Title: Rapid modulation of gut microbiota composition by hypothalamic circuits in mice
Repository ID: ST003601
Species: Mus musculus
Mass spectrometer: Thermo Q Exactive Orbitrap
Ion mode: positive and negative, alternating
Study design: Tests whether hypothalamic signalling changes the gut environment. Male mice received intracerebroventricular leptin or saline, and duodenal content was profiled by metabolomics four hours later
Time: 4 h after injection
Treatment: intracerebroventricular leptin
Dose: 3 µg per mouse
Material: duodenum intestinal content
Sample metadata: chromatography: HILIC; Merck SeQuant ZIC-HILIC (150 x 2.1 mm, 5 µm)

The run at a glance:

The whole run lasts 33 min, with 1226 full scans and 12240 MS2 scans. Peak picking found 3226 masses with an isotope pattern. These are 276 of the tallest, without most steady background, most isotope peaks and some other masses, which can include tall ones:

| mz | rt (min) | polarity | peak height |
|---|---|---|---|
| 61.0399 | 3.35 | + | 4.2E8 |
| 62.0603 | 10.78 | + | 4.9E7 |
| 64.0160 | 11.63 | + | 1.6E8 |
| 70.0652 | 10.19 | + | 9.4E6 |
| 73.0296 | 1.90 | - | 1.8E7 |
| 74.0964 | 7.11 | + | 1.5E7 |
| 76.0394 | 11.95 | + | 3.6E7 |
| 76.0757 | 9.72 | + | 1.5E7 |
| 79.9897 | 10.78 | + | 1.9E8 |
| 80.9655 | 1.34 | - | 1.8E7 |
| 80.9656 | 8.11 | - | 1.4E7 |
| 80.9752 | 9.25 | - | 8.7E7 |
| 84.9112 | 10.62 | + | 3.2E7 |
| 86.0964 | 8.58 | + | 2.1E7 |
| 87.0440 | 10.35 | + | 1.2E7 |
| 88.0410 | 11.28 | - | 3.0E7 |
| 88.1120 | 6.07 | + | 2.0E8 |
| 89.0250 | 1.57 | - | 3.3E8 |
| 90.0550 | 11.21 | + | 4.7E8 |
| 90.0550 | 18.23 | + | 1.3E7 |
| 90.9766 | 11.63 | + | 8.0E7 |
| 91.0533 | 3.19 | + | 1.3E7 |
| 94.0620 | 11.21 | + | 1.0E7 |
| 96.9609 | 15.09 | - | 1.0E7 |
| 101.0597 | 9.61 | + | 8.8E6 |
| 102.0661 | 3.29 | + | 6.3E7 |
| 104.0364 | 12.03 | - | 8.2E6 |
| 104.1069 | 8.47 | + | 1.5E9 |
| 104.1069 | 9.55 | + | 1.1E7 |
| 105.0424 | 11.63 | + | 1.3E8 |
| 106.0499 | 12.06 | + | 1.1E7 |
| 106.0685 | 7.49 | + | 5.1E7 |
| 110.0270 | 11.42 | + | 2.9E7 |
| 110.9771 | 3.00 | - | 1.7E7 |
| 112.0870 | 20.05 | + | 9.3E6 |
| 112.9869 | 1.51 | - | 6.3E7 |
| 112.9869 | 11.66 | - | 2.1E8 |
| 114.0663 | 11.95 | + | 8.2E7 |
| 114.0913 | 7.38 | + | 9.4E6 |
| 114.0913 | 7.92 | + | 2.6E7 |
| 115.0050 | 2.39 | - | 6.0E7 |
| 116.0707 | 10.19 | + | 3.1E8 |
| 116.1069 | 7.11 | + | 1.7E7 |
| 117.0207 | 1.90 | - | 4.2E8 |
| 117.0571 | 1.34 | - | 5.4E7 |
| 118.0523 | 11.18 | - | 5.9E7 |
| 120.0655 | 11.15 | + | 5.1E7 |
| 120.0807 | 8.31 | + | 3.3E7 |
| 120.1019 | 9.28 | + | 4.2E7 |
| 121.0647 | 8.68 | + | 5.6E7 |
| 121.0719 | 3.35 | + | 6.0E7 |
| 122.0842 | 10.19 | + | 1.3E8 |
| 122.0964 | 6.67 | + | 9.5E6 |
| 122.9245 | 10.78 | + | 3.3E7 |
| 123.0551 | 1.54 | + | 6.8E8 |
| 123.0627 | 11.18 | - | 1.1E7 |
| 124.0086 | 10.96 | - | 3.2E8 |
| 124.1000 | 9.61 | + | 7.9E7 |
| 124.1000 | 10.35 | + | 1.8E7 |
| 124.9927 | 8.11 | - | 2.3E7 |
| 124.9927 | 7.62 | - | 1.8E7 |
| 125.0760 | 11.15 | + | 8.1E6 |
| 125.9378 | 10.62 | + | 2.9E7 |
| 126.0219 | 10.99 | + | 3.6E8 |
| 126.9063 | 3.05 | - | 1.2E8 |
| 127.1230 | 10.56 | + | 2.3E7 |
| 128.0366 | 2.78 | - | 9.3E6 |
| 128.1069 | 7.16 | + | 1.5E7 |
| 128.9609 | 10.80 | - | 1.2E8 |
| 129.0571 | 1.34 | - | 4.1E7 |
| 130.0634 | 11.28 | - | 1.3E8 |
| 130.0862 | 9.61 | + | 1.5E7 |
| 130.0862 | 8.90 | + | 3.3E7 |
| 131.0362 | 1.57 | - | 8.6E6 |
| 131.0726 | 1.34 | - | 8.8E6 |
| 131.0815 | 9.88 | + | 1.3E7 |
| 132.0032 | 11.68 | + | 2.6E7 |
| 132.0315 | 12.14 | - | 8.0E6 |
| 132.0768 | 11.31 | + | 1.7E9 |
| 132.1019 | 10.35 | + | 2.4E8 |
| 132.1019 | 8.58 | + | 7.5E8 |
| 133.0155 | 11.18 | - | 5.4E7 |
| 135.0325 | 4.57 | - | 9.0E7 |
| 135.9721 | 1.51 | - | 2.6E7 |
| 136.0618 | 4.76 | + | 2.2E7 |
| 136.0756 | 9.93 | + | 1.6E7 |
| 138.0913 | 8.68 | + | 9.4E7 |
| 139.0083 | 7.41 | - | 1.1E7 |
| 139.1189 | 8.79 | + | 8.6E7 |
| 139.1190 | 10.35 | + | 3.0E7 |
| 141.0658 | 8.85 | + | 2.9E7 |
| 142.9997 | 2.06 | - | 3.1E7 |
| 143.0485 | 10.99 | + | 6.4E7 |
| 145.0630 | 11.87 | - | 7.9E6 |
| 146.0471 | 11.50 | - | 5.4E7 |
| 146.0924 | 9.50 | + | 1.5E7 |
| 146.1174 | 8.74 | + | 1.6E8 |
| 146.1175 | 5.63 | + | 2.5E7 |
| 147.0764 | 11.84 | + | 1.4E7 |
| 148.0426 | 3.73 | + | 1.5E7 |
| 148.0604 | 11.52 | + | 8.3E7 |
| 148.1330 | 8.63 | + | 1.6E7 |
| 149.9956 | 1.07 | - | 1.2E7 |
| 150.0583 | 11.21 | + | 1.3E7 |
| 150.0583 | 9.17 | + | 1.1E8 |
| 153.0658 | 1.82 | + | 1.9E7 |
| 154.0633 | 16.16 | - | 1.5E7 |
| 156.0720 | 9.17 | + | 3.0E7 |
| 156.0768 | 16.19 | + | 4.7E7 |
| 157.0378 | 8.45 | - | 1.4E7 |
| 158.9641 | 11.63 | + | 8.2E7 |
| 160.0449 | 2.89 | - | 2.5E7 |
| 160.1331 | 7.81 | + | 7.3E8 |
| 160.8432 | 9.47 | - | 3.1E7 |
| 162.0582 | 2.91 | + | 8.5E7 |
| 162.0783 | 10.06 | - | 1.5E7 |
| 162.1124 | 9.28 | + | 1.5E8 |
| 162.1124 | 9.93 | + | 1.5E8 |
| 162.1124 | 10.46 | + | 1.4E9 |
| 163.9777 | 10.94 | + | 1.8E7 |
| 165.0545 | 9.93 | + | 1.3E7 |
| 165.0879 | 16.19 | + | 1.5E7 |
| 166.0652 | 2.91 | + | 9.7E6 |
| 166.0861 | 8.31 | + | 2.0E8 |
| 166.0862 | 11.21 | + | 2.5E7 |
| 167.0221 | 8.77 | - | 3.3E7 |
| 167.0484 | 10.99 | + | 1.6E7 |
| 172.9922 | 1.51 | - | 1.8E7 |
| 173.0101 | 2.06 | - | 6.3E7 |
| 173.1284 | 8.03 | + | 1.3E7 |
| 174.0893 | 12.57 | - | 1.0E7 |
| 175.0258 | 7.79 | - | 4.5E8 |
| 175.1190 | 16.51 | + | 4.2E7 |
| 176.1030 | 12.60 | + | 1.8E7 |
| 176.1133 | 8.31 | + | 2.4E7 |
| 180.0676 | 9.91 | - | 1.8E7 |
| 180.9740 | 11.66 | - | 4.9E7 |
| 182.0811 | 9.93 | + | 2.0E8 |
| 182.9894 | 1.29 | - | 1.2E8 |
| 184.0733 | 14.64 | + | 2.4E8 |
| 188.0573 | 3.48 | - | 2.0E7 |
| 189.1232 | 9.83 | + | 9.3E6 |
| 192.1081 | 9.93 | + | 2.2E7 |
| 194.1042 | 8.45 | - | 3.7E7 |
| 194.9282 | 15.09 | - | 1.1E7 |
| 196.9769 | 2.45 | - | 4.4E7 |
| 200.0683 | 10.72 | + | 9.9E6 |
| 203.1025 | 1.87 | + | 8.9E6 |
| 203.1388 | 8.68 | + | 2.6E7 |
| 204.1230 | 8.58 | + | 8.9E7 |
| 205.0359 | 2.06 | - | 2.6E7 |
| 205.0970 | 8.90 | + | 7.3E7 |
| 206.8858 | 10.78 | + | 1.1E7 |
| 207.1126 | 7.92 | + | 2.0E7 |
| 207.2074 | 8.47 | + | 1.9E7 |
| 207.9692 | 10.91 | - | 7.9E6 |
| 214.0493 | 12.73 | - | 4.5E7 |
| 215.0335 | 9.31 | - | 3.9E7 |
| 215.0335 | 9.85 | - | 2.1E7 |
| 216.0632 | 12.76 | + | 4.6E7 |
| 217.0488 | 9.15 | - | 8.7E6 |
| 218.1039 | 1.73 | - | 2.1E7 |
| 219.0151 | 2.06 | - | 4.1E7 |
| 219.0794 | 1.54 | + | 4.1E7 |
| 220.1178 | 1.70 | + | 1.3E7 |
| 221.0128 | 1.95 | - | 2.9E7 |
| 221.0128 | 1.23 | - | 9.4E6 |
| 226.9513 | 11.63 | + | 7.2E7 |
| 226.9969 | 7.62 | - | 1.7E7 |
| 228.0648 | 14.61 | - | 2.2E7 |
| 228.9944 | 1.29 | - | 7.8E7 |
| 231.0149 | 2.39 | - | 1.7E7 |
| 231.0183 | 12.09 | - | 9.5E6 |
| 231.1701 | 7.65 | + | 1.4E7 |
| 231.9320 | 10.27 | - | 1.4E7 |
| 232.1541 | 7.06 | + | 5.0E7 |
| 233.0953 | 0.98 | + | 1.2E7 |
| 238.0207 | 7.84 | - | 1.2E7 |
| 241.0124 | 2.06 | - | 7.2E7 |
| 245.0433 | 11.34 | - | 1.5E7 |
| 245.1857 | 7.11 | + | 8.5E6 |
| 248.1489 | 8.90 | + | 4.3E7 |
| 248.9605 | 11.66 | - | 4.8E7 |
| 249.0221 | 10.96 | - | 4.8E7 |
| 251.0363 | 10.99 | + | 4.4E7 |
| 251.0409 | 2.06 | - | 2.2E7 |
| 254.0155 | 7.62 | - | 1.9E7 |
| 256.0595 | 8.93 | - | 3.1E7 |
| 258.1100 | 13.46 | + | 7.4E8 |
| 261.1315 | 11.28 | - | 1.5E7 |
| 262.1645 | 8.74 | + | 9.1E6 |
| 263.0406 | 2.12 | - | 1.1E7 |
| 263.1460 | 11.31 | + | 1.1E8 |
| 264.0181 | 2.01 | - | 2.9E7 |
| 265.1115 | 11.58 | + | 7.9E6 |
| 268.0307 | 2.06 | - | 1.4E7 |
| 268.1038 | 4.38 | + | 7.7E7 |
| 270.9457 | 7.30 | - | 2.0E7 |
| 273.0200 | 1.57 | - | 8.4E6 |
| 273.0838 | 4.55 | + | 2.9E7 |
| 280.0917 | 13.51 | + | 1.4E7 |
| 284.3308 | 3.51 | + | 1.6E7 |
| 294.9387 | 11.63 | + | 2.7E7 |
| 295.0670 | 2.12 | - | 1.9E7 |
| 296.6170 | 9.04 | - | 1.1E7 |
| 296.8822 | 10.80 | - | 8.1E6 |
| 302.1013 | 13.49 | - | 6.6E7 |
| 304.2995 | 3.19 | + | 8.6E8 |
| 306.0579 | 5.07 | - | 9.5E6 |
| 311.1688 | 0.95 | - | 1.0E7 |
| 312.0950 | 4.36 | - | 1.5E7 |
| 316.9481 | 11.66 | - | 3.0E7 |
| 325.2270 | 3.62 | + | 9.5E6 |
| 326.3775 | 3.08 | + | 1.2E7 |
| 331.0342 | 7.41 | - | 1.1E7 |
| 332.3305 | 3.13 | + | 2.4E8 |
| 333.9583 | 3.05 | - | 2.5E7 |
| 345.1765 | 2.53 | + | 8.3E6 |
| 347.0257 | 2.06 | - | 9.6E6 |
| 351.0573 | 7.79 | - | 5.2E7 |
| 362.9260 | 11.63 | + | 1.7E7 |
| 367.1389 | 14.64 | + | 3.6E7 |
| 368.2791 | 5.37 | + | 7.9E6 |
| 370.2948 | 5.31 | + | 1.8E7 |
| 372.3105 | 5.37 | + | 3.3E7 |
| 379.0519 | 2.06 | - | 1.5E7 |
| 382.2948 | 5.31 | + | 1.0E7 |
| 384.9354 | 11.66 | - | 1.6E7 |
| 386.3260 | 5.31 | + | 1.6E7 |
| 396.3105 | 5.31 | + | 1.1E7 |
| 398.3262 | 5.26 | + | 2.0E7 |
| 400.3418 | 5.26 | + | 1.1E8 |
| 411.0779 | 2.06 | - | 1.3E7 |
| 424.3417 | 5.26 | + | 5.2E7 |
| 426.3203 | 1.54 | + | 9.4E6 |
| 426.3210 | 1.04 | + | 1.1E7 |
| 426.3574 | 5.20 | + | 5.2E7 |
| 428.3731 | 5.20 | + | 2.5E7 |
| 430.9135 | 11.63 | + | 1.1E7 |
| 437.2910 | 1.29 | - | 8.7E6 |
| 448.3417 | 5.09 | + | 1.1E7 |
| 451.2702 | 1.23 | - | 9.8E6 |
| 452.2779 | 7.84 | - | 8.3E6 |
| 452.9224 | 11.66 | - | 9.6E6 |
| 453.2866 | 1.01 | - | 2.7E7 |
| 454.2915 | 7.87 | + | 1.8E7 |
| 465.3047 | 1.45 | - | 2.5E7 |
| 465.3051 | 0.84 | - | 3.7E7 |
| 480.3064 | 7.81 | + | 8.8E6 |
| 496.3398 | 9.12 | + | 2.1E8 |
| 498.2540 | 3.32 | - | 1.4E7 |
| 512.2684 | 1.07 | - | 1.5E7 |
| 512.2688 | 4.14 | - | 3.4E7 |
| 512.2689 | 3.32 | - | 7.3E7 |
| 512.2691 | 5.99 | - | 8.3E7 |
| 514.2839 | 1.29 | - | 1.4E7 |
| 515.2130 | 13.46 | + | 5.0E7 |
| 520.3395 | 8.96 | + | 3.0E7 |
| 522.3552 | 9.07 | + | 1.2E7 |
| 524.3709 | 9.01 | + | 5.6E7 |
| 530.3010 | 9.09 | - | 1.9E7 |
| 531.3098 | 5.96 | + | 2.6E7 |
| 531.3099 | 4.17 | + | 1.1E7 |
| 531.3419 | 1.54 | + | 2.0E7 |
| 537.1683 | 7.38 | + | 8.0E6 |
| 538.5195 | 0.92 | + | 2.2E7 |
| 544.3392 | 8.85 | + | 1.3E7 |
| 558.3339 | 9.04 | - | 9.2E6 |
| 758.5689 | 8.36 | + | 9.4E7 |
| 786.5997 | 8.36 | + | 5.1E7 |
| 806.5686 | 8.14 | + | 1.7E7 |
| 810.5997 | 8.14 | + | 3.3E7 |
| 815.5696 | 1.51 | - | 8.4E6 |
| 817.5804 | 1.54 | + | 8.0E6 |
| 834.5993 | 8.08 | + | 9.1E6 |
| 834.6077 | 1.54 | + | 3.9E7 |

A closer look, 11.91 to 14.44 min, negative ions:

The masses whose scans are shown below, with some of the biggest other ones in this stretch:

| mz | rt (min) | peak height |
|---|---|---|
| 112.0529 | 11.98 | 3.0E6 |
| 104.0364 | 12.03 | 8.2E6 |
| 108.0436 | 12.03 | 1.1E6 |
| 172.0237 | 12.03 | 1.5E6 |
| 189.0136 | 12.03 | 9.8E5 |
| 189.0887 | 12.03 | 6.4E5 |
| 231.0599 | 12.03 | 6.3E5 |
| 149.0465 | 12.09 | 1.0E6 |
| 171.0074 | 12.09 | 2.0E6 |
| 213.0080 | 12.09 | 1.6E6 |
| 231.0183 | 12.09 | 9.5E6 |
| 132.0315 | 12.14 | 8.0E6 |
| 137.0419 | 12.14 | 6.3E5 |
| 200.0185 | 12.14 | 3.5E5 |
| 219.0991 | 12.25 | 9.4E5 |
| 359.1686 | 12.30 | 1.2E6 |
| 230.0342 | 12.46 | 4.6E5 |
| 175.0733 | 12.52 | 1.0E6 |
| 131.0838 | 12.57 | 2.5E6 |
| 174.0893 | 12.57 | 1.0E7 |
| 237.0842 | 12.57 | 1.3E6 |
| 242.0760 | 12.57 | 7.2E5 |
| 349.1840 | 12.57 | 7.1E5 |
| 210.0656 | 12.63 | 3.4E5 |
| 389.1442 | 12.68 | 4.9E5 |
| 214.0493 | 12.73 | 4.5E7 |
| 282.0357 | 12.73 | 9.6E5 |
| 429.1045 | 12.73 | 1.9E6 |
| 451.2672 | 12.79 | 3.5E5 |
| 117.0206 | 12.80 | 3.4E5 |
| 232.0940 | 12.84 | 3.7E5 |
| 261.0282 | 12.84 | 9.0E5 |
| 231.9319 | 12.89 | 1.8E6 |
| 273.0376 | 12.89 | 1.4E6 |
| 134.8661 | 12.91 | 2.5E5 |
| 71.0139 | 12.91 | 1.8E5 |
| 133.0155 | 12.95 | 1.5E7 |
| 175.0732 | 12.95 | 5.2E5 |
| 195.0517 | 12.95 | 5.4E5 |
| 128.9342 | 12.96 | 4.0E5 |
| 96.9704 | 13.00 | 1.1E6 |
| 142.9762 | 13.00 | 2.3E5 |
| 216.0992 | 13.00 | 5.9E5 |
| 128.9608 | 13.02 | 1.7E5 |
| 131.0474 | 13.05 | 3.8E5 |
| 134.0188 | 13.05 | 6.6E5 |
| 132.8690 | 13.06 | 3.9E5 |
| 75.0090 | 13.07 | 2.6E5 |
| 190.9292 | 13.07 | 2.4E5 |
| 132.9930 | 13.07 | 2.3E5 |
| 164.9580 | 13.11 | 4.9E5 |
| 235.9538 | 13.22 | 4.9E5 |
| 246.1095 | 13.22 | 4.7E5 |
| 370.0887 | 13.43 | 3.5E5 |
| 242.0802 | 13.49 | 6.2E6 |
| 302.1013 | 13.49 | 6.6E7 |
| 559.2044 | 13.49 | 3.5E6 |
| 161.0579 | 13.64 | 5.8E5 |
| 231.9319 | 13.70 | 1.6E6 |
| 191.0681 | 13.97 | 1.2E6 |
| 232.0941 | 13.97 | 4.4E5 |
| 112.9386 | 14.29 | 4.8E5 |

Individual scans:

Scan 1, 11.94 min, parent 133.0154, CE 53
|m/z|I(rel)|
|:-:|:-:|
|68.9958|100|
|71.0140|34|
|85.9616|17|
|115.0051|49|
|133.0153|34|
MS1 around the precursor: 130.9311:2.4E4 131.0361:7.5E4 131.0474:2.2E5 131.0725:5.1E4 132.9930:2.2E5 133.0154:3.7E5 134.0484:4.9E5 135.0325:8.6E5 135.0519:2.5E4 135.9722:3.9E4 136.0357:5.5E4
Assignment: Ion formula probably C5HN4O-. This scan alone may not settle the call.

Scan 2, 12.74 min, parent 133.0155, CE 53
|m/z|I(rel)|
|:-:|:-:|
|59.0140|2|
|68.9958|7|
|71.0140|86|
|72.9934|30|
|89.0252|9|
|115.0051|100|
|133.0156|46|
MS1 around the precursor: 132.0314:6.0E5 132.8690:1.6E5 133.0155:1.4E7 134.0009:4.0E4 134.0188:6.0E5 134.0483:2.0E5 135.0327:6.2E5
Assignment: Ion formula probably C5HN4O-. This scan alone may not settle the call.

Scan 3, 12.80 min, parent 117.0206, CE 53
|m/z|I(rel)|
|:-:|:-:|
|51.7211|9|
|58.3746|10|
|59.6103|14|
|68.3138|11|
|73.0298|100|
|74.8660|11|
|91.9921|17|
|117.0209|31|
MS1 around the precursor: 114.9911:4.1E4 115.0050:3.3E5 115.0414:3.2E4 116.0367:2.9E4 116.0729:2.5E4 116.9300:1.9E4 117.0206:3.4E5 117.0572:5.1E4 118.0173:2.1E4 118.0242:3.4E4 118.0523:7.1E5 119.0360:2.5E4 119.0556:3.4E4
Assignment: Composition C5HN4-; not identified further. Another ion of the same compound would help confirm this.

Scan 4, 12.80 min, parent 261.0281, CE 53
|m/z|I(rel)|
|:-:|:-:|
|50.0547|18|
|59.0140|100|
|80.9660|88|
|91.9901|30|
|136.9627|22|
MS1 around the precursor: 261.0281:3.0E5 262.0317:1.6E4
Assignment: Mass differences fit C6H12O6 to 80.9660. Fragments with one fitting formula: 59.0140 C2H3O2-.

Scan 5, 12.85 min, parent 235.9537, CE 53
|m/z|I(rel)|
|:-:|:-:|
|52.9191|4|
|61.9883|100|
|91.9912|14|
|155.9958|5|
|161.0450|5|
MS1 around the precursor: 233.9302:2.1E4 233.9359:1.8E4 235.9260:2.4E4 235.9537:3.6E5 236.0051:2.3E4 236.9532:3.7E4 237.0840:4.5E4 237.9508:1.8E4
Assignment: Ranked ion formulas (unconfirmed): C5H3ClN3O4S- 0.10.

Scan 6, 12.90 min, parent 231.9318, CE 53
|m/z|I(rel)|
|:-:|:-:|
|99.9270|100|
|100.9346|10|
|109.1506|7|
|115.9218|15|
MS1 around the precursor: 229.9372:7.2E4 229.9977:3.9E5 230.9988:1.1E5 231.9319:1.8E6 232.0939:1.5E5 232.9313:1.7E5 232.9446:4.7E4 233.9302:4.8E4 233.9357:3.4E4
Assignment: Reads as inorganic or metal-containing ion. Estimated probability 0.65.

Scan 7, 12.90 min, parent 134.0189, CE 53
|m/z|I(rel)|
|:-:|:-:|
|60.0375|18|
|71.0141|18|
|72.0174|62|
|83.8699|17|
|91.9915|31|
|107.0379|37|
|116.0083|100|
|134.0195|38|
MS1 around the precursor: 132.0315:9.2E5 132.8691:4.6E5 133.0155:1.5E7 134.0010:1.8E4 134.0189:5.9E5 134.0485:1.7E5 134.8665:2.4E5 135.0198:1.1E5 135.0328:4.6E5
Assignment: Ion formula probably C5HN4O-. What was isolated is the M+1 isotope of that ion.

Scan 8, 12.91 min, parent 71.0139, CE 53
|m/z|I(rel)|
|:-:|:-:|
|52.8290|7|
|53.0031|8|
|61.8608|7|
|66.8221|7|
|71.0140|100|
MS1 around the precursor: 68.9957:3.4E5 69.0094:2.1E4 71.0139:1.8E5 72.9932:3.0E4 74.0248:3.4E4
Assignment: Ion formula probably C3H3O2-. May be an in-source fragment.

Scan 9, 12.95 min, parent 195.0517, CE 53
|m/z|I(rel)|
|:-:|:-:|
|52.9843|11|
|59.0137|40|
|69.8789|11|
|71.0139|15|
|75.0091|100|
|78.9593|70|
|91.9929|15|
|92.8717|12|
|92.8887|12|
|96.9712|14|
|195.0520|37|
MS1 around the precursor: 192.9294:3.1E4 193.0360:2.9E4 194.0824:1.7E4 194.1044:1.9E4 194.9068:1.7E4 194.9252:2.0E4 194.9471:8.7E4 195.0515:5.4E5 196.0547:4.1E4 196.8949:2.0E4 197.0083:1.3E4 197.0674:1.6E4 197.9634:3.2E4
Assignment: Likely Gluconic acid, O=C(O)C(O)C(O)C(O)C(O)CO or a close isomer (C6H12O7, [M-H]-). Estimated probability 0.84. Likely class: Organooxygen compounds.
Peak formulas, by exact mass:
  59.0137 = C2H3O2-
  71.0139 = C3H3O2-
  75.0091 = C2H3O3-
  195.0520 = C6H11O7- precursor

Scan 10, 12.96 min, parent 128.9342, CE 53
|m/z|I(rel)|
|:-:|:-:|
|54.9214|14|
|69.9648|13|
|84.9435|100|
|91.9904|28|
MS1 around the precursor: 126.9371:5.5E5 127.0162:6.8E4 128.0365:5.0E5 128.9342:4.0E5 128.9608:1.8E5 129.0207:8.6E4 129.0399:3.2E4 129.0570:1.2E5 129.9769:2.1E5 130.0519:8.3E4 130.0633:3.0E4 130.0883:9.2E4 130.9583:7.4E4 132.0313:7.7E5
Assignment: Reads as inorganic or metal-containing ion. Estimated probability 0.65. The spectrum may be mixed.

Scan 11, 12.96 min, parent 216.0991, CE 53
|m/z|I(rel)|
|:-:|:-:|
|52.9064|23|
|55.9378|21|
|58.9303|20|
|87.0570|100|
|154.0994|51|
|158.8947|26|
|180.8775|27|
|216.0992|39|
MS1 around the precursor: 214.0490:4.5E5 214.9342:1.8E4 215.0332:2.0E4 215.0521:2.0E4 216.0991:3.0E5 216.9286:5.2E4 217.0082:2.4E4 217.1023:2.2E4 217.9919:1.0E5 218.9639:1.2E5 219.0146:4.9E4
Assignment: Tentatively Alanyl-l-glutamine, CC(N)C(=O)NC(CCC(N)=O)C(=O)O or a related isomer (C8H15N3O4, [M-H]-). Estimated probability 0.62. Likely class: Carboxylic acids and derivatives.
Peak formulas, by exact mass:
  87.0570 = C3H7N2O-
  154.0994 = C7H12N3O- (CH2O3 lost)
  216.0992 = C8H14N3O4- precursor

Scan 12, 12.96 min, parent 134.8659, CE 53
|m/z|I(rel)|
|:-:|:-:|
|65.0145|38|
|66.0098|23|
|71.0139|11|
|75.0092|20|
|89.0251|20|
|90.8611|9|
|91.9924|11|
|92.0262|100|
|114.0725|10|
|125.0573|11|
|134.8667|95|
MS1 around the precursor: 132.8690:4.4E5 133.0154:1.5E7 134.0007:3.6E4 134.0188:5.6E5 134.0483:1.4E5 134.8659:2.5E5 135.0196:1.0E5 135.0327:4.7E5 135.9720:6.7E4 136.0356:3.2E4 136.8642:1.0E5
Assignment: Unassigned. The spectrum may be mixed.

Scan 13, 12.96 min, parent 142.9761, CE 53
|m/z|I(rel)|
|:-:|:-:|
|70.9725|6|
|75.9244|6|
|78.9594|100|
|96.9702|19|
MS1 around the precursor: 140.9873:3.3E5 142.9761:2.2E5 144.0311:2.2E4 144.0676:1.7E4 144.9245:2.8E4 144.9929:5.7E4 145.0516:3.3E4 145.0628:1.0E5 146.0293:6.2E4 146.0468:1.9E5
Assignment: Reads as inorganic or metal-containing ion. Estimated probability 0.65.

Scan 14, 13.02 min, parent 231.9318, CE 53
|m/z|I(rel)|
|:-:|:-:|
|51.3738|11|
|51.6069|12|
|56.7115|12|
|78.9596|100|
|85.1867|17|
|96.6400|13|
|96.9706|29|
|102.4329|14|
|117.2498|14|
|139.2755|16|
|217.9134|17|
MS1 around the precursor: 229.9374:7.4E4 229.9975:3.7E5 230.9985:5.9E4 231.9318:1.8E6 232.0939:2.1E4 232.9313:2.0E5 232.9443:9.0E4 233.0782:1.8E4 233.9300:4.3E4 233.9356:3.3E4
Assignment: Reads as inorganic or metal-containing ion. This scan alone may not settle the call. Estimated probability 0.78.

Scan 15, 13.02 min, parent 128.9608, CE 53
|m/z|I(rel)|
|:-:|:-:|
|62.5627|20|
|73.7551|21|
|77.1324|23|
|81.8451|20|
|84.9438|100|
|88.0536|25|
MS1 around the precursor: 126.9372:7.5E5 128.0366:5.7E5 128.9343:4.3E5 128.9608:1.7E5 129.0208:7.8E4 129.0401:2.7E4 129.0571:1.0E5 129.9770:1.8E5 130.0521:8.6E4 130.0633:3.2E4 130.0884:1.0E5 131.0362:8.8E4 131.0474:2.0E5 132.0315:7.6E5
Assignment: Reads as inorganic or metal-containing ion. This scan alone may not settle the call. Estimated probability 0.78. The spectrum may be mixed.

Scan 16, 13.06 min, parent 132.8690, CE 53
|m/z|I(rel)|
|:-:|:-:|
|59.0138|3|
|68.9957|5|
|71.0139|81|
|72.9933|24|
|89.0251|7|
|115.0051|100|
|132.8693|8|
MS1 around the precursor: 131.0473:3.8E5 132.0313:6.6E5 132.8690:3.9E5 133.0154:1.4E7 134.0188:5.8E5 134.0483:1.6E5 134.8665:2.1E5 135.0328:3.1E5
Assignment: No confident match or formula. The spectrum may be mixed.

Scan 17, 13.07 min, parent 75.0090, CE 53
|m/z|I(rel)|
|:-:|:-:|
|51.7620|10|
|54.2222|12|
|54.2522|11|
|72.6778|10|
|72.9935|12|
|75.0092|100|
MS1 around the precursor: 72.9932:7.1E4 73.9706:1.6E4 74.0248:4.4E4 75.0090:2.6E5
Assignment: Composition C2H3O3-; not identified further. This scan alone may not settle the call.

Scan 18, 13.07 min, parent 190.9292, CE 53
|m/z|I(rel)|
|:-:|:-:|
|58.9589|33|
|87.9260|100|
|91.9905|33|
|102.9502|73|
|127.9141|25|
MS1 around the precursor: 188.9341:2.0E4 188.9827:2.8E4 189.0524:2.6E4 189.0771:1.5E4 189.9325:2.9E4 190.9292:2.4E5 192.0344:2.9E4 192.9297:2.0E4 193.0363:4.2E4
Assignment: Reads as inorganic or metal-containing ion. Estimated probability 0.80.

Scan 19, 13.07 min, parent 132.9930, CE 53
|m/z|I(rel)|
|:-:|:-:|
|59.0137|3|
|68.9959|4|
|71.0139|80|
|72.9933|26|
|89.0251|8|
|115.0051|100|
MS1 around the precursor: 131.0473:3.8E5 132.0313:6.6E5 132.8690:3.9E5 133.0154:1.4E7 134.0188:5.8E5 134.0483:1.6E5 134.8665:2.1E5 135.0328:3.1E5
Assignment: Fragments with one fitting formula: 71.0139 C3H3O2-. The spectrum may be mixed.

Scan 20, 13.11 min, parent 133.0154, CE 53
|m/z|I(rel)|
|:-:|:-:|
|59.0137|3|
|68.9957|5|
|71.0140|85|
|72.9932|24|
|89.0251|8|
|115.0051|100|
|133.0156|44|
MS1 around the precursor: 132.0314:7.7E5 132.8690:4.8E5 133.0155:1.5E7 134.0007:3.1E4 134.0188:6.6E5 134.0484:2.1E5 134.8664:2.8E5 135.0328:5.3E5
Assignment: Ion formula probably C5HN4O-. This scan alone may not settle the call.

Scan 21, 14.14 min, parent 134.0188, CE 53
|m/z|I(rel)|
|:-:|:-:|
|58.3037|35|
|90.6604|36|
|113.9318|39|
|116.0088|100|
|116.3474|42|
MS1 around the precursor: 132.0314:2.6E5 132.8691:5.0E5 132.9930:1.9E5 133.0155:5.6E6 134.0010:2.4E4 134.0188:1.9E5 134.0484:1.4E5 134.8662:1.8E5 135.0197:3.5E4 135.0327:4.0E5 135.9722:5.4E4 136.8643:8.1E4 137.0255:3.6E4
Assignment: Ion formula probably C5HN4O-. What was isolated is the M+1 isotope of that ion.

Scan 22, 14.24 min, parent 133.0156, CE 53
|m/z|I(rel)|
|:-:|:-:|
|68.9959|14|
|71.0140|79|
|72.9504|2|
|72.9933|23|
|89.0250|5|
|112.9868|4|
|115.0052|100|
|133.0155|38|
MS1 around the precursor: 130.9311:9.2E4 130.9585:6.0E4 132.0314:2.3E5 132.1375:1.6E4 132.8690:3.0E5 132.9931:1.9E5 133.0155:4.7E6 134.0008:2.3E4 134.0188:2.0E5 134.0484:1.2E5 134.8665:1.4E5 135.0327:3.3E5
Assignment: Ion formula probably C5HN4O-. This scan alone may not settle the call.

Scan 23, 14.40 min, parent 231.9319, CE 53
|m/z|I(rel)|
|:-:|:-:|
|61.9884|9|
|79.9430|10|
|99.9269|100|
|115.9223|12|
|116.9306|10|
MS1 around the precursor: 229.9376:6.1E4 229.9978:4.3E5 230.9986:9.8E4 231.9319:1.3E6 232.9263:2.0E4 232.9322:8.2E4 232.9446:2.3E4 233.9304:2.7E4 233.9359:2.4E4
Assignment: Reads as inorganic or metal-containing ion. Estimated probability 0.65.

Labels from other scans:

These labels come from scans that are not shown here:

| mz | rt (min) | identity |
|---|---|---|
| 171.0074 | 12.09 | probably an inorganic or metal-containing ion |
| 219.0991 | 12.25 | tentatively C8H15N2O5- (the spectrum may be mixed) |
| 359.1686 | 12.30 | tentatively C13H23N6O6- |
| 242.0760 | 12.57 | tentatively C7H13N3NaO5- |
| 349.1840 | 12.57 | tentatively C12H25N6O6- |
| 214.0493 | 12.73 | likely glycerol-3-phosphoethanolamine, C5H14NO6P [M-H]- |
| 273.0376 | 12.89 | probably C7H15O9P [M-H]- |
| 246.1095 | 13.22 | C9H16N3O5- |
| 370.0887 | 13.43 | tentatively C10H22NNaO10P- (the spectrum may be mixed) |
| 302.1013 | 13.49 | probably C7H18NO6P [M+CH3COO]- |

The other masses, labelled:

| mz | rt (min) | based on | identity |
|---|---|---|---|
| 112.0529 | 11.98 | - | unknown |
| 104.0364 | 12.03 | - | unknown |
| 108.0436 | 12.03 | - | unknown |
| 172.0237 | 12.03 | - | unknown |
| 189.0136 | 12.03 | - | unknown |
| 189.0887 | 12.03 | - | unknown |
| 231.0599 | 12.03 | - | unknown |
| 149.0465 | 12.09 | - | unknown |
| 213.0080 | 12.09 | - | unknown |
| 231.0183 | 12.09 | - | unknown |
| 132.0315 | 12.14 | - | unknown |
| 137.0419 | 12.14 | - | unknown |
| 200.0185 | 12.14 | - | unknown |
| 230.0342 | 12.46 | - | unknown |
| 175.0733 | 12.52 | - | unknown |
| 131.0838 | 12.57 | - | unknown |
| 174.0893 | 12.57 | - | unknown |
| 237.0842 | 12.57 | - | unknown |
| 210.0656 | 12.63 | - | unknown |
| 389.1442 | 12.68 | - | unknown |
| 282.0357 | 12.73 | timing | probably [M-H+HCOONa]- of the molecule that gives 214.0493 (likely glycerol-3-phosphoethanolamine) |
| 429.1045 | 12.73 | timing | probably [2M-H]- of the molecule that gives 214.0493 (likely glycerol-3-phosphoethanolamine) |
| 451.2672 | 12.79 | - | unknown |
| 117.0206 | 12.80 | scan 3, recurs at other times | probably C5HN4- (perhaps background, or a peak's tail) |
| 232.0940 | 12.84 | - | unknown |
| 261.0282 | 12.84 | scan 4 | unknown |
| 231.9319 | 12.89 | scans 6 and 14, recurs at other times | probably an inorganic or metal-containing ion (perhaps background, or a peak's tail) |
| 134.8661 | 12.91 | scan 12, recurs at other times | unknown (perhaps background, or a peak's tail) |
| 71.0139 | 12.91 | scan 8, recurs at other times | tentatively C3H3O2- (perhaps background, or a peak's tail) |
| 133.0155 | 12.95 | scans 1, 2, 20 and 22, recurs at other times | tentatively C5HN4O- (perhaps background, or a peak's tail) |
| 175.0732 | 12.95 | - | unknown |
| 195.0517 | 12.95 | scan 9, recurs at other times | likely Gluconic acid or an isomer, C6H12O7 [M-H]- (perhaps background, or a peak's tail) |
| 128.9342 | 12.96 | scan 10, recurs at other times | probably an inorganic or metal-containing ion (perhaps background, or a peak's tail) |
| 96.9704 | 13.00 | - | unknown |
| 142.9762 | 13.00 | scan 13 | probably an inorganic or metal-containing ion |
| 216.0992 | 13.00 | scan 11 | tentatively Alanyl-l-glutamine or an isomer, C8H15N3O4 [M-H]- |
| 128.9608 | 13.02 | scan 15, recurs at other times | probably an inorganic or metal-containing ion (perhaps background, or a peak's tail) |
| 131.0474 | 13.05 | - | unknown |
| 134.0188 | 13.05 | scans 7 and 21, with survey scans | probably an isotope peak of 133.0155 |
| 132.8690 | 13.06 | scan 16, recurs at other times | unknown (perhaps background, or a peak's tail) |
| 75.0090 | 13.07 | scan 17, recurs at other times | probably C2H3O3- (perhaps background, or a peak's tail) |
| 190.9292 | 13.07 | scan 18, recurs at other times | probably an inorganic or metal-containing ion (perhaps background, or a peak's tail) |
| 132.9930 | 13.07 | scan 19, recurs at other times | unknown (perhaps background, or a peak's tail) |
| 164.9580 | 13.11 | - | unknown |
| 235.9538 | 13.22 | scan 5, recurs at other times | unknown (perhaps background, or a peak's tail) |
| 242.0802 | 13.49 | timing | probably [M-H]- of the molecule that gives 302.1013 (C7H18NO6P) |
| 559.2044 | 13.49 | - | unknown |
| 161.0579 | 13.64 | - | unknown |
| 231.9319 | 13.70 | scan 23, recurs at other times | probably an inorganic or metal-containing ion (perhaps background, or a peak's tail) |
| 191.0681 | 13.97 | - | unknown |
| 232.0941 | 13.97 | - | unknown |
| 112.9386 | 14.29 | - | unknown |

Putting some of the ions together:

- At 12.73 min, 3 masses probably come from one molecule, likely glycerol-3-phosphoethanolamine (C5H14NO6P): 214.0493 [M-H]-, 282.0357 [M-H+HCOONa]- and 429.1045 [2M-H]-.
- At 13.49 min, 2 masses probably come from one molecule, C7H18NO6P: 302.1013 [M+CH3COO]- and 242.0802 [M-H]-.